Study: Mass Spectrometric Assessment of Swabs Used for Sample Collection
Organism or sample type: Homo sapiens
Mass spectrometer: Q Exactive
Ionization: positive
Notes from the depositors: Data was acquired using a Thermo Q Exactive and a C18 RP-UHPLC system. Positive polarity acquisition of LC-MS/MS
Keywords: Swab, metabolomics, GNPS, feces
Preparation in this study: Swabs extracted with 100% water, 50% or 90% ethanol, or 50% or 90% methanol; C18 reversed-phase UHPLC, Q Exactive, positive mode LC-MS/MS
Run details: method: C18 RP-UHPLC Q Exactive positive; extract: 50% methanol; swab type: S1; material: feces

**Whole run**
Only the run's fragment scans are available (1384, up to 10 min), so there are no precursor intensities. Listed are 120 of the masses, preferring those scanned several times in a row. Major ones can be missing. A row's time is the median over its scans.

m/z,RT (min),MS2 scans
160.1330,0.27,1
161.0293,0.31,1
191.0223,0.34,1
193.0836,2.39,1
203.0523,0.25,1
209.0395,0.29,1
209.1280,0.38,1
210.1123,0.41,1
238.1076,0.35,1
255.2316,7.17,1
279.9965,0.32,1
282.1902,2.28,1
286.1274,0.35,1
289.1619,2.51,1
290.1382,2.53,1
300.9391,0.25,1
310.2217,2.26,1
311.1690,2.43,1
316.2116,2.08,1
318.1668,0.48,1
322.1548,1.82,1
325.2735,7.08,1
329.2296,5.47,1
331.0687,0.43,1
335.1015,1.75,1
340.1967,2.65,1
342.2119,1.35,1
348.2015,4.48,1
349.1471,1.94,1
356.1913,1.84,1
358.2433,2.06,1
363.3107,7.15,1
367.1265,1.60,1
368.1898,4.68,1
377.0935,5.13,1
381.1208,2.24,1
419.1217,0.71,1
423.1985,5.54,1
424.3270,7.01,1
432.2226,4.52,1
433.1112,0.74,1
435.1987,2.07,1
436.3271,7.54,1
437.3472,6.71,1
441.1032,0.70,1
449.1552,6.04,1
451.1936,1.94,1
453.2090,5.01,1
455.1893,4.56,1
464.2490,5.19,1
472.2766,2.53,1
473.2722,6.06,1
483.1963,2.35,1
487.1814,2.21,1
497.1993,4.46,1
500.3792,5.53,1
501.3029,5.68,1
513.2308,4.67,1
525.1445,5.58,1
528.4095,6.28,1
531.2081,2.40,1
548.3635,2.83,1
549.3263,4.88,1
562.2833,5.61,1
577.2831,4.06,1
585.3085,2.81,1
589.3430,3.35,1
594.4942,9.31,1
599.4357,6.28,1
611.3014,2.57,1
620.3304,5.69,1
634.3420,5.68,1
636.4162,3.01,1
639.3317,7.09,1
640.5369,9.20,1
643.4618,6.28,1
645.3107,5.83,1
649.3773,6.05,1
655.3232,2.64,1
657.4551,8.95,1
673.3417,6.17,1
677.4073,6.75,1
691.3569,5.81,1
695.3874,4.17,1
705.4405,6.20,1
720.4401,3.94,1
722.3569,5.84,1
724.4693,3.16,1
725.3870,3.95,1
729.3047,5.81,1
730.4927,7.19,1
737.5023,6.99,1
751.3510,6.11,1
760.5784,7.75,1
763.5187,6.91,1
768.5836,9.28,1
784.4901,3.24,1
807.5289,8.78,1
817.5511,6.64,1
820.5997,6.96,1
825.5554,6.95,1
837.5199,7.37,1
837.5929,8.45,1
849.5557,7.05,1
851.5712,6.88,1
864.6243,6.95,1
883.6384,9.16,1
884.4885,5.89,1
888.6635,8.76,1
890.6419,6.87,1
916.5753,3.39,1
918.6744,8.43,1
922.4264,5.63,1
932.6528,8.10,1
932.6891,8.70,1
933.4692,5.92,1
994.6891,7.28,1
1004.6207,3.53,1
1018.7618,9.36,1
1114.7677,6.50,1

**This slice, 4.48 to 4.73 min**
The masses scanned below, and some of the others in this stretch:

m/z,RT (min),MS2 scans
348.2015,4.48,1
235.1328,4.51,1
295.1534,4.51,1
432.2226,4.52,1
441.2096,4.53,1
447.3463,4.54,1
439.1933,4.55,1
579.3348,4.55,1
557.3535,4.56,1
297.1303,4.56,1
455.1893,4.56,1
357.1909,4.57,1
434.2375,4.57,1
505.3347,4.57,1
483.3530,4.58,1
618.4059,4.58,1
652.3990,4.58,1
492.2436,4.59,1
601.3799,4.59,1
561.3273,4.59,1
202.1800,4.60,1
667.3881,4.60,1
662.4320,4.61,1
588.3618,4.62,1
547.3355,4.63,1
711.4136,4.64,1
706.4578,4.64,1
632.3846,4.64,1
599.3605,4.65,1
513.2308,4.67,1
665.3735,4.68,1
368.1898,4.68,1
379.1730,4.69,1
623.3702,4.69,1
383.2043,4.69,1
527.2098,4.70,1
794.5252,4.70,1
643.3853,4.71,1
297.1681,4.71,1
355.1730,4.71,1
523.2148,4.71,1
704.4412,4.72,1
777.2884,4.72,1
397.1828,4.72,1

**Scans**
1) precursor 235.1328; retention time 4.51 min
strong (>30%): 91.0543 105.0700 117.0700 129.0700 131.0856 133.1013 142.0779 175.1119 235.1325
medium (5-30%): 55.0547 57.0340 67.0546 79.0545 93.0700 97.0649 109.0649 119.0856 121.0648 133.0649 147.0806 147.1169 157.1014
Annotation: The ion is C14H19O3+. (p = 1.00).
Fragment ions: 235.1325: C14H19O3+ (precursor); 175.1119: C12H15O+ (loss of C2H4O2); 157.1014: C12H13+ (loss of C2H6O3); 147.1169: C11H15+ (loss of C3H4O3); 147.0806: C10H11O+ (loss of C4H8O2); 142.0779: C11H10+•; 133.0649: C9H9O+; 131.0856: C10H11+; 129.0700: C10H9+; 121.0648: C8H9O+; 119.0856: C9H11+; 117.0700: C9H9+; 109.0649: C7H9O+; 105.0700: C8H9+; 97.0649: C6H9O+; 93.0700: C7H9+; 91.0543: C7H7+; 79.0545: C6H7+; 67.0546: C5H7+; 57.0340: C3H5O+; 55.0547: C4H7+

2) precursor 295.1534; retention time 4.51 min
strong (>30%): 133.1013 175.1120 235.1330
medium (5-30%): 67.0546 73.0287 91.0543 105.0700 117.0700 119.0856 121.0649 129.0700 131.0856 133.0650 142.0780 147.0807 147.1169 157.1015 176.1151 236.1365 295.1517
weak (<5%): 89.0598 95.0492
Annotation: Ion C16H23O5+, likely [M+H]+ of C16H22O5; structure open. (p = 0.99).
Fragment ions: 295.1517: C16H23O5+ (precursor); 235.1330: C14H19O3+ (loss of C2H4O2); 175.1120: C12H15O+; 157.1015: C12H13+; 147.1169: C11H15+; 147.0807: C10H11O+; 142.0780: C11H10+•; 133.0650: C9H9O+; 131.0856: C10H11+; 129.0700: C10H9+; 121.0649: C8H9O+; 119.0856: C9H11+; 117.0700: C9H9+; 105.0700: C8H9+; 95.0492: C6H7O+; 91.0543: C7H7+; 89.0598: C4H9O2+; 73.0287: C3H5O2+; 67.0546: C5H7+

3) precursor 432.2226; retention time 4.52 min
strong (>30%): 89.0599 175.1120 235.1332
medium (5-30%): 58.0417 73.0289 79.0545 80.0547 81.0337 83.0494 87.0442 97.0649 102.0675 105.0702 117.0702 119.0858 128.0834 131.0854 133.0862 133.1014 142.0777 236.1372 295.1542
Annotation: Ion C20H34NO9+, likely [M+NH4]+ of C20H30O9; structure open. (p = 0.93). Class: Carboxylic acids and derivatives.
Fragment ions: 295.1542: C16H23O5+; 235.1332: C14H19O3+; 175.1120: C12H15O+; 131.0854: C10H11+; 119.0858: C9H11+; 117.0702: C9H9+; 105.0702: C8H9+; 97.0649: C6H9O+; 89.0599: C4H9O2+; 87.0442: C4H7O2+; 83.0494: C5H7O+; 81.0337: C5H5O+; 79.0545: C6H7+; 73.0289: C3H5O2+

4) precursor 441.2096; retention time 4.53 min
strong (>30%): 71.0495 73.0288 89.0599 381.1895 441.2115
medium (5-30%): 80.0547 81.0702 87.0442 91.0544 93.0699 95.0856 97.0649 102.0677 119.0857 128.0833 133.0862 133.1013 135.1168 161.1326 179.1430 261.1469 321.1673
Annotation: Ion C20H34NaO9+, likely [M+Na]+ of C20H34O9; structure open. (p = 0.90).
Fragment ions: 441.2115: C20H34NaO9+ (precursor); 381.1895: C18H30NaO7+ (loss of C2H4O2); 321.1673: C16H26NaO5+; 261.1469: C14H22NaO3+; 179.1430: C12H19O+; 161.1326: C12H17+; 135.1168: C10H15+; 119.0857: C9H11+; 97.0649: C6H9O+; 95.0856: C7H11+; 93.0699: C7H9+; 91.0544: C7H7+; 89.0599: C4H9O2+; 87.0442: C4H7O2+; 81.0702: C6H9+; 73.0288: C3H5O2+; 71.0495: C4H7O+

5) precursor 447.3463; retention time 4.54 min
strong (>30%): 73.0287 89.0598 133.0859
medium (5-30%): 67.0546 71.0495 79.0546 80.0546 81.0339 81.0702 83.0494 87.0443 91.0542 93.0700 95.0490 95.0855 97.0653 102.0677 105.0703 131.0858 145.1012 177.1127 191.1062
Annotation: Ion formula probably C28H47O4+. This scan alone may not settle the call. (p = 0.87).
Fragment ions: 191.1062: C12H15O2+; 145.1012: C11H13+; 131.0858: C10H11+; 105.0703: C8H9+; 97.0653: C6H9O+; 95.0855: C7H11+; 95.0490: C6H7O+; 93.0700: C7H9+; 91.0542: C7H7+; 87.0443: C4H7O2+; 83.0494: C5H7O+; 81.0702: C6H9+; 81.0339: C5H5O+; 79.0546: C6H7+; 73.0287: C3H5O2+; 71.0495: C4H7O+; 67.0546: C5H7+

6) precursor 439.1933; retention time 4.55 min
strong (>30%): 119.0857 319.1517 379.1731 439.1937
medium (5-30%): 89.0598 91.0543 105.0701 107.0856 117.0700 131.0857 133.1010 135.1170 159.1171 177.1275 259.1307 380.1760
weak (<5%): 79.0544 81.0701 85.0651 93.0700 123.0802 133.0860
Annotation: Ion C20H32NaO9+, likely [M+Na]+ of C20H32O9; structure open. (p = 0.99). Class: Carboxylic acids and derivatives.
Fragment ions: 439.1937: C20H32NaO9+ (precursor); 379.1731: C18H28NaO7+ (loss of C2H4O2); 319.1517: C16H24NaO5+; 259.1307: C14H20NaO3+; 177.1275: C12H17O+; 159.1171: C12H15+; 135.1170: C10H15+; 131.0857: C10H11+; 123.0802: C8H11O+; 119.0857: C9H11+; 117.0700: C9H9+; 107.0856: C8H11+; 105.0701: C8H9+; 93.0700: C7H9+; 91.0543: C7H7+; 89.0598: C4H9O2+; 85.0651: C5H9O+; 81.0701: C6H9+; 79.0544: C6H7+

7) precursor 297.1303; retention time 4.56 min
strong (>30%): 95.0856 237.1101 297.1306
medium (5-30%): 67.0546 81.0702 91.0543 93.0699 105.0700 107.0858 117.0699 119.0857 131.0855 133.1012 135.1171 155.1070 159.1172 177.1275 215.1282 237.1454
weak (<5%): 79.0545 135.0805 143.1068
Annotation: Ion C13H22NaO6+, likely [M+Na]+ of C13H22O6; structure open. (p = 0.82).
Fragment ions: 297.1306: C13H22NaO6+ (precursor); 237.1101: C11H18NaO4+ (loss of C2H4O2); 215.1282: C11H19O4+ (loss of C2H3NaO2); 177.1275: C12H17O+; 159.1172: C12H15+; 155.1070: C9H15O2+; 135.1171: C10H15+; 131.0855: C10H11+; 119.0857: C9H11+; 117.0699: C9H9+; 107.0858: C8H11+; 105.0700: C8H9+; 95.0856: C7H11+; 93.0699: C7H9+; 91.0543: C7H7+; 81.0702: C6H9+; 79.0545: C6H7+; 67.0546: C5H7+
Structure candidates for C13H22O6 [M+Na]+, most likely first: (3,5-diacetyloxy-2,4-dimethylpentyl) acetate, CC(=O)OCC(C)C(OC(C)=O)C(C)COC(C)=O (5%); 2,2-bis(acetyloxymethyl)pentyl acetate, CCCC(COC(C)=O)(COC(C)=O)COC(C)=O (5%); 4,7-diacetyloxyheptyl acetate, CC(=O)OCCCC(CCCOC(C)=O)OC(C)=O (4%); not listed (86%)

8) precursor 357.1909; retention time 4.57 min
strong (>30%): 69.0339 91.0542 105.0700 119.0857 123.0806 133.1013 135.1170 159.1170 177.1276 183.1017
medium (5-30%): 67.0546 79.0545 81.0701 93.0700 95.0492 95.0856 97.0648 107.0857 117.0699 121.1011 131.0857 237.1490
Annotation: Ion C18H29O7+, likely [M+H]+ of C18H28O7; structure open. (p = 0.95).
Fragment ions: 237.1490: C14H21O3+; 183.1017: C10H15O3+; 177.1276: C12H17O+; 159.1170: C12H15+; 135.1170: C10H15+; 131.0857: C10H11+; 123.0806: C8H11O+; 121.1011: C9H13+; 119.0857: C9H11+; 117.0699: C9H9+; 107.0857: C8H11+; 105.0700: C8H9+; 97.0648: C6H9O+; 95.0856: C7H11+; 95.0492: C6H7O+; 93.0700: C7H9+; 91.0542: C7H7+; 81.0701: C6H9+; 79.0545: C6H7+; 69.0339: C4H5O+; 67.0546: C5H7+

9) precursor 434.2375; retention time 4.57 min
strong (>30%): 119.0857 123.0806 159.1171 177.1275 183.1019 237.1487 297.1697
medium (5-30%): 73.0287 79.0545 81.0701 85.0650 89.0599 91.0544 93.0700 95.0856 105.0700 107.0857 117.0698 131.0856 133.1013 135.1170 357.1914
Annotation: Elutes with scan 6, and together they fit one molecule, C20H32O9, as [M+Na]+ there and [M+NH4]+ here. That would make the ion C20H36NO9+.
Fragment ions: 357.1914: C18H29O7+ (loss of C2H7NO2); 297.1697: C16H25O5+; 237.1487: C14H21O3+; 183.1019: C10H15O3+; 177.1275: C12H17O+; 159.1171: C12H15+; 135.1170: C10H15+; 131.0856: C10H11+; 123.0806: C8H11O+; 119.0857: C9H11+; 117.0698: C9H9+; 107.0857: C8H11+; 105.0700: C8H9+; 95.0856: C7H11+; 93.0700: C7H9+; 91.0544: C7H7+; 89.0599: C4H9O2+; 85.0650: C5H9O+; 81.0701: C6H9+; 79.0545: C6H7+; 73.0287: C3H5O2+

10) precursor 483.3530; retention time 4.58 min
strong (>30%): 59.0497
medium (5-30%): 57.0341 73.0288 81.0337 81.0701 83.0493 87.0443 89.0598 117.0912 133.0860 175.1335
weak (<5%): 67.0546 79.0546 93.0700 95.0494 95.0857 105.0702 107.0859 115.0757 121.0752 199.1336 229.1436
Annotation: Formula C24H50O9, ion [M+H]+. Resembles PPG (8) (CC(O)COC(C)COC(C)COC(C)COC(C)COC(C)COC(C)COC(C)CO) but not peak for peak; possibly an isomer. (Organic oxygen compounds > Organooxygen compounds).
Fragment ions: 175.1335: C9H19O3+; 117.0912: C6H13O2+; 115.0757: C6H11O2+; 59.0497: C3H7O+; 57.0341: C3H5O+

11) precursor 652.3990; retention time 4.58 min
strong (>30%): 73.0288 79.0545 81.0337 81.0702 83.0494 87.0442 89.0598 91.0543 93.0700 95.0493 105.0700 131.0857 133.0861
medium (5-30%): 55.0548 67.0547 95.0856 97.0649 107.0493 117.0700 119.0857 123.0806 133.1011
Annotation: Small ions: 131.0857 C10H11+, 123.0806 C8H11O+, 119.0857 C9H11+, 117.0700 C9H9+, 107.0493 C7H7O+, 105.0700 C8H9+, 97.0649 C6H9O+, 95.0856 C7H11+, 95.0493 C6H7O+, 93.0700 C7H9+, 91.0543 C7H7+, 89.0598 C4H9O2+, 87.0442 C4H7O2+, 83.0494 C5H7O+, 81.0702 C6H9+, 81.0337 C5H5O+, 79.0545 C6H7+, 73.0288 C3H5O2+, 67.0547 C5H7+, 55.0548 C4H7+. Commonly read as 91.0543 (benzyl or tropylium), 89.0598 (polyethylene glycol unit), though other structures fit.

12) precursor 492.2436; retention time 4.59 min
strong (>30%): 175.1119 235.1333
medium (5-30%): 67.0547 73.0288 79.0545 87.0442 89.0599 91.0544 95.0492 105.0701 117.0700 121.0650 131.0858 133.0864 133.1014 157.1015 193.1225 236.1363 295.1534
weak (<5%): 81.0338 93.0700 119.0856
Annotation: The ion is C22H38NO11+. Possibly formed in the source. (p = 0.99).
Fragment ions: 295.1534: C16H23O5+; 235.1333: C14H19O3+; 193.1225: C12H17O2+; 175.1119: C12H15O+; 157.1015: C12H13+; 131.0858: C10H11+; 121.0650: C8H9O+; 119.0856: C9H11+; 117.0700: C9H9+; 105.0701: C8H9+; 95.0492: C6H7O+; 93.0700: C7H9+; 91.0544: C7H7+; 89.0599: C4H9O2+; 87.0442: C4H7O2+; 81.0338: C5H5O+; 79.0545: C6H7+; 73.0288: C3H5O2+; 67.0547: C5H7+

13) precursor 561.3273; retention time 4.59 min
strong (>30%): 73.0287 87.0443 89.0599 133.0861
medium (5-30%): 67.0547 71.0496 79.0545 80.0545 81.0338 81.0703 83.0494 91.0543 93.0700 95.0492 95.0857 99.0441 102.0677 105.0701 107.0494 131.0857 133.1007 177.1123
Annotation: Ion formula probably C28H49O11+. The call may need more than this one scan. (p = 0.77).
Fragment ions: 131.0857: C10H11+; 107.0494: C7H7O+; 105.0701: C8H9+; 99.0441: C5H7O2+; 95.0857: C7H11+; 95.0492: C6H7O+; 93.0700: C7H9+; 91.0543: C7H7+; 89.0599: C4H9O2+; 87.0443: C4H7O2+; 83.0494: C5H7O+; 81.0703: C6H9+; 81.0338: C5H5O+; 79.0545: C6H7+; 73.0287: C3H5O2+; 71.0496: C4H7O+; 67.0547: C5H7+

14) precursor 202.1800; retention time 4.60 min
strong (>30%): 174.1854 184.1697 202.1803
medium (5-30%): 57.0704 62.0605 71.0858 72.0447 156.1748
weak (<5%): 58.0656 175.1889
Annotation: Ion C11H24NO2+, likely [M+H]+ of C11H23NO2; structure open. (p = 0.99). Class: Carboxylic acids and derivatives.
Fragment ions: 202.1803: C11H24NO2+ (precursor); 184.1697: C11H22NO+ (loss of H2O); 174.1854: C10H24NO+ (loss of CO); 156.1748: C10H22N+ (loss of CH2O2); 72.0447: C3H6NO+; 71.0858: C5H11+; 62.0605: C2H8NO+; 57.0704: C4H9+
Structure candidates for C11H23NO2 [M+H]+, most likely first: CCCCCCCCN(C=O)CCO (in silico) (19%); not listed (81%)

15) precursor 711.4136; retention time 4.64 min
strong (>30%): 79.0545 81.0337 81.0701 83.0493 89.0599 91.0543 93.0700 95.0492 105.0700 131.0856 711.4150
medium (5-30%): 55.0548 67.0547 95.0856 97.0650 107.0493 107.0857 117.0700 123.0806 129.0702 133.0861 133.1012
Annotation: Ion C32H64NaO15+, likely [M+Na]+ of C32H64O15; structure open. This ion alone may not settle the call. (p = 0.92).
Fragment ions: 711.4150: C32H64NaO15+ (precursor); 131.0856: C10H11+; 129.0702: C10H9+; 123.0806: C8H11O+; 117.0700: C9H9+; 107.0857: C8H11+; 107.0493: C7H7O+; 105.0700: C8H9+; 97.0650: C6H9O+; 95.0856: C7H11+; 95.0492: C6H7O+; 93.0700: C7H9+; 91.0543: C7H7+; 89.0599: C4H9O2+; 83.0493: C5H7O+; 81.0701: C6H9+; 81.0337: C5H5O+; 79.0545: C6H7+; 67.0547: C5H7+; 55.0548: C4H7+

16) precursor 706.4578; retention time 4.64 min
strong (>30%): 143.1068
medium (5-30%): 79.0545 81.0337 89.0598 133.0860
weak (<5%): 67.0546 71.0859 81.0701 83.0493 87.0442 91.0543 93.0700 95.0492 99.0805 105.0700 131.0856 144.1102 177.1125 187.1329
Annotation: Elutes with scan 15, and together they fit one molecule, C32H64O15, as [M+Na]+ there and [M+NH4]+ here. The ion is then C32H68NO15+.
Fragment ions: 143.1068: C8H15O2+; 89.0598: C4H9O2+; 83.0493: C5H7O+; 81.0337: C5H5O+; 79.0545: C6H7+
Structure candidates for C32H64O15 [M+NH4]+, most likely first: CCCCCC(=O)OCCOCCOCCOCCOCCOCCOCCOCCOCCOCCOCCOCCOCCO (in silico) (18%); not listed (82%)

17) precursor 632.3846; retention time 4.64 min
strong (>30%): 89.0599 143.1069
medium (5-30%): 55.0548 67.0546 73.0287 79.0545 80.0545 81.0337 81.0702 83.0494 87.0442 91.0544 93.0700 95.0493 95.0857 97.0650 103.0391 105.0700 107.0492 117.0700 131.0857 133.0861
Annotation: [M+NH4]+ of C28H54O14; best candidate, uncertain: CCCCCC(=O)OCCOCCOCCOCCOCCOCCOCCOCCOCCOCCOCC(=O)O. (p = 0.57). Class: Carboxylic acids and derivatives.
Fragment ions: 143.1069: C8H15O2+; 131.0857: C10H11+; 117.0700: C9H9+; 107.0492: C7H7O+; 105.0700: C8H9+; 103.0391: C4H7O3+; 97.0650: C6H9O+; 95.0857: C7H11+; 95.0493: C6H7O+; 93.0700: C7H9+; 91.0544: C7H7+; 89.0599: C4H9O2+; 87.0442: C4H7O2+; 83.0494: C5H7O+; 81.0702: C6H9+; 81.0337: C5H5O+; 79.0545: C6H7+; 73.0287: C3H5O2+; 67.0546: C5H7+; 55.0548: C4H7+
Structure candidates for C28H54O14 [M+NH4]+, most likely first: CCCCCC(=O)OCCOCCOCCOCCOCCOCCOCCOCCOCCOCCOCC(=O)O (57%); not listed (43%)

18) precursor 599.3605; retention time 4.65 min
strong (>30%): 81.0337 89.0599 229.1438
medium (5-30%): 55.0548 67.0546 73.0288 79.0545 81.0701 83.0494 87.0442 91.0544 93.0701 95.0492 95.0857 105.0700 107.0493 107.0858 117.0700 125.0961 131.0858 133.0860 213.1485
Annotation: Ion formula probably C28H55O13+. This ion alone may not settle the call. (p = 0.77).
Fragment ions: 229.1438: C12H21O4+; 213.1485: C12H21O3+; 131.0858: C10H11+; 125.0961: C8H13O+; 117.0700: C9H9+; 107.0858: C8H11+; 107.0493: C7H7O+; 105.0700: C8H9+; 95.0857: C7H11+; 95.0492: C6H7O+; 93.0701: C7H9+; 91.0544: C7H7+; 89.0599: C4H9O2+; 87.0442: C4H7O2+; 83.0494: C5H7O+; 81.0701: C6H9+; 81.0337: C5H5O+; 79.0545: C6H7+; 73.0288: C3H5O2+; 67.0546: C5H7+; 55.0548: C4H7+

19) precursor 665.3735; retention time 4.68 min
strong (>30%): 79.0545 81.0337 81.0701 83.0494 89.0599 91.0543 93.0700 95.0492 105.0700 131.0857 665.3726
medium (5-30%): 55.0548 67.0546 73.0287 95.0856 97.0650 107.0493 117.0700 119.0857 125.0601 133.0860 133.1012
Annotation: Tentative formulas, best first: C32H57O14+ 0.73. The first would be C32H56O14 as [M+H]+. If C32H57O14+: fragments: 131.0857 C10H11+, 125.0601 C7H9O2+, 119.0857 C9H11+, 117.0700 C9H9+, 107.0493 C7H7O+, 105.0700 C8H9+, 97.0650 C6H9O+, 95.0856 C7H11+, 95.0492 C6H7O+, 93.0700 C7H9+, 91.0543 C7H7+, 89.0599 C4H9O2+, 83.0494 C5H7O+, 81.0701 C6H9+, 81.0337 C5H5O+, 79.0545 C6H7+, 73.0287 C3H5O2+, 67.0546 C5H7+, 55.0548 C4H7+.

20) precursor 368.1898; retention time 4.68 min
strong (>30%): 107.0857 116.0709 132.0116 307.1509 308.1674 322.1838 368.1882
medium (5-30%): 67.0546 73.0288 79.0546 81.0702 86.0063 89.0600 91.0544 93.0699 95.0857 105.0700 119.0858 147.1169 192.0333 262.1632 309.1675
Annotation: Ion C19H30NO4S+, likely [M+H]+ of C19H29NO4S; structure open. (p = 0.85).
Fragment ions: 368.1882: C19H30NO4S+ (precursor); 322.1838: C18H28NO2S+ (loss of CH2O2); 308.1674: C17H26NO2S+ (loss of C2H4O2); 262.1632: C16H24NS+; 192.0333: C6H10NO4S+; 147.1169: C11H15+; 132.0116: C4H6NO2S+; 119.0858: C9H11+; 116.0709: C5H10NO2+; 107.0857: C8H11+; 105.0700: C8H9+; 95.0857: C7H11+; 93.0699: C7H9+; 91.0544: C7H7+; 86.0063: C3H4NS+; 81.0702: C6H9+; 79.0546: C6H7+; 73.0288: C3H5O2+; 67.0546: C5H7+

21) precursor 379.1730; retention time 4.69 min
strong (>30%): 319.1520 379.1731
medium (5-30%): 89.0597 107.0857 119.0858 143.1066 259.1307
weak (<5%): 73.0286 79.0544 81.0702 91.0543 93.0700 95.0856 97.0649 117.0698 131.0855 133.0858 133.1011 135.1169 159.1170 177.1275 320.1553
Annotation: Ion C18H28NaO7+, likely [M+Na]+ of C18H28O7; structure open. (p = 0.96).
Fragment ions: 379.1731: C18H28NaO7+ (precursor); 319.1520: C16H24NaO5+ (loss of C2H4O2); 259.1307: C14H20NaO3+; 159.1170: C12H15+; 143.1066: C8H15O2+; 135.1169: C10H15+; 119.0858: C9H11+; 107.0857: C8H11+; 93.0700: C7H9+; 91.0543: C7H7+; 89.0597: C4H9O2+; 81.0702: C6H9+; 79.0544: C6H7+; 73.0286: C3H5O2+

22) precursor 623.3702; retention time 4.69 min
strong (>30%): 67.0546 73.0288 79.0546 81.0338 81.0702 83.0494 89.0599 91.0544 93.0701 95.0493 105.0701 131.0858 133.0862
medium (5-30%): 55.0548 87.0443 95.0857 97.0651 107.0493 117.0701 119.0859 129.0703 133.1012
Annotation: Tentative formulas, best first: C34H56O8P+ 0.51. The first would be C34H55O8P as [M+H]+. If C34H56O8P+: peaks explained: 131.0858 C10H11+, 129.0703 C10H9+, 119.0859 C9H11+, 117.0701 C9H9+, 107.0493 C7H7O+, 105.0701 C8H9+, 97.0651 C6H9O+, 95.0857 C7H11+, 95.0493 C6H7O+, 93.0701 C7H9+, 91.0544 C7H7+, 87.0443 C4H7O2+, 83.0494 C5H7O+, 81.0702 C6H9+, 81.0338 C5H5O+, 79.0546 C6H7+, 73.0288 C3H5O2+, 67.0546 C5H7+, 55.0548 C4H7+.

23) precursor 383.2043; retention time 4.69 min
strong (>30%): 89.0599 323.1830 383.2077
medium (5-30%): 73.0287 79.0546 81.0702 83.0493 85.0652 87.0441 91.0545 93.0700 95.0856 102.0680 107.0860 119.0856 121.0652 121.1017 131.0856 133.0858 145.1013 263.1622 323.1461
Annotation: Losses from the precursor: C2H4O2 to 323.1830. Small ions: 145.1013 C11H13+, 131.0856 C10H11+, 121.1017 C9H13+, 121.0652 C8H9O+, 119.0856 C9H11+, 107.0860 C8H11+, 95.0856 C7H11+, 93.0700 C7H9+, 91.0545 C7H7+, 89.0599 C4H9O2+, 87.0441 C4H7O2+, 85.0652 C5H9O+, 83.0493 C5H7O+, 81.0702 C6H9+, 79.0546 C6H7+, 73.0287 C3H5O2+. Commonly read as 91.0545 (benzyl or tropylium), 89.0599 (polyethylene glycol unit), though other structures fit. Tentative formulas, best first: C18H32NaO7+ 0.09.

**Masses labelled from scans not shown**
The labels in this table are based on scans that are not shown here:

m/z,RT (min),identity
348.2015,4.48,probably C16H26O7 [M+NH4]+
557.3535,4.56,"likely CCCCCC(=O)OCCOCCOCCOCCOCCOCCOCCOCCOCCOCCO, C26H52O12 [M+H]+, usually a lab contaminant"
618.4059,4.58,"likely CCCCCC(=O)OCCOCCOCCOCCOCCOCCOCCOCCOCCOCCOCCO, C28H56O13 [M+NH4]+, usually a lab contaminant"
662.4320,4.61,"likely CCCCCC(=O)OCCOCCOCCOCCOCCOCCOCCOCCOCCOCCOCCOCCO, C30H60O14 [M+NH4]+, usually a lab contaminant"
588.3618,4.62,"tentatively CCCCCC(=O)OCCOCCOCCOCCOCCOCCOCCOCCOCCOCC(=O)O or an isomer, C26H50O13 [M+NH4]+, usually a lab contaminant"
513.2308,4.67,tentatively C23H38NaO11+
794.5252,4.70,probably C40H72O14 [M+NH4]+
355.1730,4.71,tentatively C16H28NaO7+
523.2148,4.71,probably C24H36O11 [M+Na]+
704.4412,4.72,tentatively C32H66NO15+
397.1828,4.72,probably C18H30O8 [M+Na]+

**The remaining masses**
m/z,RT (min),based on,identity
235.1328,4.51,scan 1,C14H19O3+
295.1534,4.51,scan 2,probably C16H22O5 [M+H]+
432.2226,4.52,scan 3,probably C20H30O9 [M+NH4]+
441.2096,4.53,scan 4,probably C20H34O9 [M+Na]+
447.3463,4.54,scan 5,tentatively C28H47O4+
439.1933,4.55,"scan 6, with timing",probably [M+Na]+ of the molecule that gives 434.2375 (C20H32O9)
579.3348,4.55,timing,"probably [M+Na]+ of the molecule that gives 557.3535 (likely CCCCCC(=O)OCCOCCOCCOCCOCCOCCOCCOCCOCCOCCO), usually a lab contaminant"
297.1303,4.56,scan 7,probably C13H22O6 [M+Na]+
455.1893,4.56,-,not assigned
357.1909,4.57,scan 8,probably C18H28O7 [M+H]+
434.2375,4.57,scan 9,probably C20H32O9 [M+NH4]+
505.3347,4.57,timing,"probably [M+Na]+ of the molecule that gives 483.3530 (tentatively PPG (8) or an isomer), usually a lab contaminant"
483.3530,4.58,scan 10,"tentatively PPG (8) or an isomer, C24H50O9 [M+H]+, usually a lab contaminant"
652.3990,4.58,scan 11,not assigned
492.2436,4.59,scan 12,C22H38NO11+
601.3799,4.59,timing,"probably [M+H]+ of the molecule that gives 618.4059 (likely CCCCCC(=O)OCCOCCOCCOCCOCCOCCOCCOCCOCCOCCOCCO), usually a lab contaminant"
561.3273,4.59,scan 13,tentatively C28H49O11+
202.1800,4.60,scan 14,probably C11H23NO2 [M+H]+
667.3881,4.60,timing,"probably [M+Na]+ of the molecule that gives 662.4320 (C30H60O14), usually a lab contaminant"
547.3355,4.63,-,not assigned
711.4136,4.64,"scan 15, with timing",probably [M+Na]+ of the molecule that gives 706.4578 (C32H64O15)
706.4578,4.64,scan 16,probably C32H64O15 [M+NH4]+
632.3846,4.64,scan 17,"tentatively CCCCCC(=O)OCCOCCOCCOCCOCCOCCOCCOCCOCCOCCOCC(=O)O, C28H54O14 [M+NH4]+, usually a lab contaminant"
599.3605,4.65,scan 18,tentatively C28H55O13+
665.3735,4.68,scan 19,not assigned
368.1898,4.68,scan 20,probably C19H29NO4S [M+H]+
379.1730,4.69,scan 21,probably C18H28O7 [M+Na]+
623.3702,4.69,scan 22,not assigned
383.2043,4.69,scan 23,not assigned
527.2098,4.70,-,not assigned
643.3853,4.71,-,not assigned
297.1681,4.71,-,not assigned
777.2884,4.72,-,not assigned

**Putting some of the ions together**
- At 4.56 min, 2 masses probably come from one molecule, likely CCCCCC(=O)OCCOCCOCCOCCOCCOCCOCCOCCOCCOCCO (C26H52O12), usually a lab contaminant: 557.3535 [M+H]+ and 579.3348 [M+Na]+.
- At 4.57 min, 2 masses probably come from one molecule, C20H32O9: 434.2375 [M+NH4]+ and 439.1933 [M+Na]+.
- At 4.58 min, 2 masses probably come from one molecule, tentatively PPG (8) or an isomer (C24H50O9), usually a lab contaminant: 483.3530 [M+H]+ and 505.3347 [M+Na]+.
- At 4.58 min, 2 masses probably come from one molecule, likely CCCCCC(=O)OCCOCCOCCOCCOCCOCCOCCOCCOCCOCCOCCO (C28H56O13), usually a lab contaminant: 618.4059 [M+NH4]+ and 601.3799 [M+H]+.
- At 4.61 min, 2 masses probably come from one molecule, likely CCCCCC(=O)OCCOCCOCCOCCOCCOCCOCCOCCOCCOCCOCCOCCO (C30H60O14), usually a lab contaminant: 662.4320 [M+NH4]+ and 667.3881 [M+Na]+.
- At 4.64 min, 2 masses probably come from one molecule, C32H64O15: 706.4578 [M+NH4]+ and 711.4136 [M+Na]+.